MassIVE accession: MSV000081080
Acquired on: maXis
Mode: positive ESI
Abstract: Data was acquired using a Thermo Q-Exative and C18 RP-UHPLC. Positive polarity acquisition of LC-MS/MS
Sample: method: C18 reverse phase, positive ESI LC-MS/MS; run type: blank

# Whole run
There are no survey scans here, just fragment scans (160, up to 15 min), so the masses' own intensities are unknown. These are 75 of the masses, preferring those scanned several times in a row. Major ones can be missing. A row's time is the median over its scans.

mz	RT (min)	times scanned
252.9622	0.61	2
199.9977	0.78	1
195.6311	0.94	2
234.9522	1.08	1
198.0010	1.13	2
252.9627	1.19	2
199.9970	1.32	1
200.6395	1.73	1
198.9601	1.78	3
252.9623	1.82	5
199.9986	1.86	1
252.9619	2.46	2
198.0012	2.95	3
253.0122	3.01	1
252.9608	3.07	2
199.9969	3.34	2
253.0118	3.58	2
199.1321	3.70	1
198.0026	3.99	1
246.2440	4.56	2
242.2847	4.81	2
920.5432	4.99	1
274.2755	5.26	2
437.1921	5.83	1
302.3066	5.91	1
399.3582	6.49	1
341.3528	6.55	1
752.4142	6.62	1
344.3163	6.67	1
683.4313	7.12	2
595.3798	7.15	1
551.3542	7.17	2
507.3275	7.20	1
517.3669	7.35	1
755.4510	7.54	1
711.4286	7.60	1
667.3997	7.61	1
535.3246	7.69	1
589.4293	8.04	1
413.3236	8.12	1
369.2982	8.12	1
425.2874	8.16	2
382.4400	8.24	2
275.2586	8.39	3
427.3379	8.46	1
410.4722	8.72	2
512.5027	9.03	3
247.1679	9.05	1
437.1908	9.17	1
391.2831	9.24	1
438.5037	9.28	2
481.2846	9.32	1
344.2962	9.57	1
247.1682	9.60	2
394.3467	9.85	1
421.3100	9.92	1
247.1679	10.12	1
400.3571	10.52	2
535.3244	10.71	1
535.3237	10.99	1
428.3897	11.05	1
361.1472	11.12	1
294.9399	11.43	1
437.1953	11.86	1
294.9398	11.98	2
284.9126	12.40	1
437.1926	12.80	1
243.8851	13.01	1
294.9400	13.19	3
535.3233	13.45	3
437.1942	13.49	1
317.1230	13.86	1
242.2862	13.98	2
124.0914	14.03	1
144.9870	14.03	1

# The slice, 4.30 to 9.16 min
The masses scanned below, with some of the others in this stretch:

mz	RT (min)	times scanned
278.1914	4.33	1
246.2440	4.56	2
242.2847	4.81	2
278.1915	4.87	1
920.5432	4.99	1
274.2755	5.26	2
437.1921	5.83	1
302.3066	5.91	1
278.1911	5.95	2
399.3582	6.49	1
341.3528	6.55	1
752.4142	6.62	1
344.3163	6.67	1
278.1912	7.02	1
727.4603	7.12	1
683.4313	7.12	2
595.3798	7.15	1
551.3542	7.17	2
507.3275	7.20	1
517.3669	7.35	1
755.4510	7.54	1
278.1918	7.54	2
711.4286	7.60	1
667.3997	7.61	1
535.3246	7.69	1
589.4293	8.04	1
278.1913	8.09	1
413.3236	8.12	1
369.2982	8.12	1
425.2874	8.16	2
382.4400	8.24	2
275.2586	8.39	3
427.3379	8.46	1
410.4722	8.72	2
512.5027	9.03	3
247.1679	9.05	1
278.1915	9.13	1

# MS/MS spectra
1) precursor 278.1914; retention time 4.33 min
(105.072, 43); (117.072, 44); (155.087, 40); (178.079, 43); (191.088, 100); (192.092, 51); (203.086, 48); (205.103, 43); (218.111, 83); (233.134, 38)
Composition C20H24N+; not identified further. This scan alone may not settle the call. Confidence 0.98.
Peak formulas, by exact mass:
- 233.134 C18H17+ loss of C2H7N
- 218.111 C17H14+•
- 205.103 C16H13+ loss of C4H11N
- 191.088 C15H11+ loss of C5H13N
- 178.079 C14H10+•
- 155.087 C12H11+
- 105.072 C8H9+

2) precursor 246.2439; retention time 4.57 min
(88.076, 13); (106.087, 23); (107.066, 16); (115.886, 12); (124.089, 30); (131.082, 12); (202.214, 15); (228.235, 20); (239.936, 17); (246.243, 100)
Neutral losses: H2O to 228.235. Small ions: 106.087 C4H12NO2+, 88.076 C4H10NO+. Candidate ion formulas, none certain: C14H32NO2+ 0.50.

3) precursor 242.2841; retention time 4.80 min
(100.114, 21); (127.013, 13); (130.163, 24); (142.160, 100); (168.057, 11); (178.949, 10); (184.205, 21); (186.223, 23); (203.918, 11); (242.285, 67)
Composition C16H36N+; not identified further. Confidence 0.95. Class: Organonitrogen compounds. This scan alone may not settle the call.
Peak formulas, by exact mass:
- 242.285 C16H36N+ precursor
- 186.223 C12H28N+ loss of C4H8
- 142.160 C9H20N+

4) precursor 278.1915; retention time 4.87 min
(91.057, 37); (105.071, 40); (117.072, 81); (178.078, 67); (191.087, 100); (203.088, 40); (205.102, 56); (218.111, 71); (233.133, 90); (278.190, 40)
Composition C20H24N+; not identified further. Confidence 0.98. Class: Dibenzocycloheptenes. This scan alone may not settle the call.
Peak formulas, by exact mass:
- 278.190 C20H24N+ precursor
- 233.133 C18H17+ loss of C2H7N
- 218.111 C17H14+•
- 205.102 C16H13+ loss of C4H11N
- 191.087 C15H11+ loss of C5H13N
- 105.071 C8H9+

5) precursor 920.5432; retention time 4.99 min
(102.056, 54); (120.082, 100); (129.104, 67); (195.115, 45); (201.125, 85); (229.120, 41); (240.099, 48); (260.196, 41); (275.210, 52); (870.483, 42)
Small ions: 120.082 C8H10N+, 102.056 C4H8NO2+. Commonly read as 120.082 (phenylalanine immonium), though other structures fit.

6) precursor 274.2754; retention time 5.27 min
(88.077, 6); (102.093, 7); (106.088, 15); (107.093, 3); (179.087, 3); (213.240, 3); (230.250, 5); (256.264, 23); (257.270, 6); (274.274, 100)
Small ions: 106.088 C4H12NO2+.

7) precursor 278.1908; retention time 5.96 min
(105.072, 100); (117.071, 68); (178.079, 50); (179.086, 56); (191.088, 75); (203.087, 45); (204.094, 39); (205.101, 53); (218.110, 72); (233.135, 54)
Tentative composition C20H24N+. This scan alone may not settle the call.

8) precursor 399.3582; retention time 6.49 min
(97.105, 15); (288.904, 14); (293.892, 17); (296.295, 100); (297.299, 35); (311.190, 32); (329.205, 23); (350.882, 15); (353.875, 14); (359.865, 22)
Tentative composition C23H47N2O3+. This scan alone may not settle the call. Much of the strong signal is not assigned to this ion.

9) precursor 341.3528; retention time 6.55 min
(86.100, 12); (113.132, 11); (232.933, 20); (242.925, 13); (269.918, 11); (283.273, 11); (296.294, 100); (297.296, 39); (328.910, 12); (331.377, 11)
Tentative composition C21H45N2O+. This scan alone may not settle the call. Much of the strong signal is not assigned to this ion.

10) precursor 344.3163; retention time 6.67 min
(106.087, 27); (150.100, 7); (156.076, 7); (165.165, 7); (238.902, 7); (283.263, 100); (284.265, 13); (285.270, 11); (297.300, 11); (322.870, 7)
Composition C20H42NO3+; not identified further. This scan alone may not settle the call.

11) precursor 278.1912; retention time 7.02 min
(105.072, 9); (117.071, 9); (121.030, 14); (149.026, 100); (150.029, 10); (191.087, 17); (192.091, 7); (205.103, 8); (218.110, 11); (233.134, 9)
Composition C20H24N+; not identified further.

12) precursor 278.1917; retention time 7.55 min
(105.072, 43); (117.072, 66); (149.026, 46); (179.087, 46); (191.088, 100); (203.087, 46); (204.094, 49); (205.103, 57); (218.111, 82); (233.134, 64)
Composition C20H24N+; not identified further. This scan alone may not settle the call. Confidence 0.97.
Peak formulas, by exact mass:
- 233.134 C18H17+ loss of C2H7N
- 218.111 C17H14+•
- 205.103 C16H13+ loss of C4H11N
- 204.094 C16H12+•
- 191.088 C15H11+ loss of C5H13N
- 179.087 C14H11+ loss of C6H13N

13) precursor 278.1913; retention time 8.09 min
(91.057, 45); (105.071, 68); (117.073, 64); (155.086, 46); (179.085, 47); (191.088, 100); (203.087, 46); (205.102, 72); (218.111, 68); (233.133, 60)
Composition C20H24N+; not identified further. This scan alone may not settle the call. Confidence 0.98.
Peak formulas, by exact mass:
- 218.111 C17H14+•
- 205.102 C16H13+ loss of C4H11N
- 191.088 C15H11+ loss of C5H13N
- 155.086 C12H11+
- 105.071 C8H9+

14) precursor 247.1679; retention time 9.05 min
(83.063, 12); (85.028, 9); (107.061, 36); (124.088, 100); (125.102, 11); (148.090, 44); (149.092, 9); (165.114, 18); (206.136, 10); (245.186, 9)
Composition C12H19N6+; not identified further. This scan alone may not settle the call. Confidence 0.93.
Peak formulas, by exact mass:
- 165.114 C8H13N4+ loss of C4H6N2
- 124.088 C6H10N3+
- 107.061 C6H7N2+

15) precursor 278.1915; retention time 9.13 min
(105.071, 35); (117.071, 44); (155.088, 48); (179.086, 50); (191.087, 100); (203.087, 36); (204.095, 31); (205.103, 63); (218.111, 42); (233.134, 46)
Composition C20H24N+; not identified further. This scan alone may not settle the call. Confidence 0.98.
Peak formulas, by exact mass:
- 233.134 C18H17+ loss of C2H7N
- 218.111 C17H14+•
- 205.103 C16H13+ loss of C4H11N
- 204.095 C16H12+•
- 191.087 C15H11+ loss of C5H13N
- 179.086 C14H11+ loss of C6H13N
- 117.071 C9H9+
- 105.071 C8H9+

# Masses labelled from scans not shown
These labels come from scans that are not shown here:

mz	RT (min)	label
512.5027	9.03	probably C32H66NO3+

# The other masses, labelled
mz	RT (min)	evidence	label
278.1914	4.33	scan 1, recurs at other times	probably C20H24N+ (perhaps background, or a peak's tail)
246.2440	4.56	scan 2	not assigned
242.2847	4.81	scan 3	probably C16H36N+
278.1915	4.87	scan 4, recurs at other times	probably C20H24N+ (perhaps background, or a peak's tail)
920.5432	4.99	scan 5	not assigned
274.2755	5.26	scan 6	not assigned
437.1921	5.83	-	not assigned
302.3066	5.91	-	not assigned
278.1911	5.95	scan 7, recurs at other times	tentatively C20H24N+ (perhaps background, or a peak's tail)
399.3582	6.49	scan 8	tentatively C23H47N2O3+ (the spectrum may be mixed)
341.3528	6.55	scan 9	tentatively C21H45N2O+ (the spectrum may be mixed)
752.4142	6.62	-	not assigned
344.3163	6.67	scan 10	probably C20H42NO3+
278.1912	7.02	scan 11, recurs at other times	probably C20H24N+ (perhaps background, or a peak's tail)
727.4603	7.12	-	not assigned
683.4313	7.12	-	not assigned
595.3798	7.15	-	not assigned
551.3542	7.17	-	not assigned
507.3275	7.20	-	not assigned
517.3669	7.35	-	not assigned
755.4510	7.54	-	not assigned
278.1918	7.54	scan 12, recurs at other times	probably C20H24N+ (perhaps background, or a peak's tail)
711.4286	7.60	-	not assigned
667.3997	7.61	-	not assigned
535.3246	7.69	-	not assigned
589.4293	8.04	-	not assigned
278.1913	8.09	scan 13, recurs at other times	probably C20H24N+ (perhaps background, or a peak's tail)
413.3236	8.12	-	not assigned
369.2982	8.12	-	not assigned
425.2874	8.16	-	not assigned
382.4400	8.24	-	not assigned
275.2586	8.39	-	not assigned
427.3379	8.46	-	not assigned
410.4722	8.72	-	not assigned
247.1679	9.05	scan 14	probably C12H19N6+
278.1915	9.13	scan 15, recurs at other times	probably C20H24N+ (perhaps background, or a peak's tail)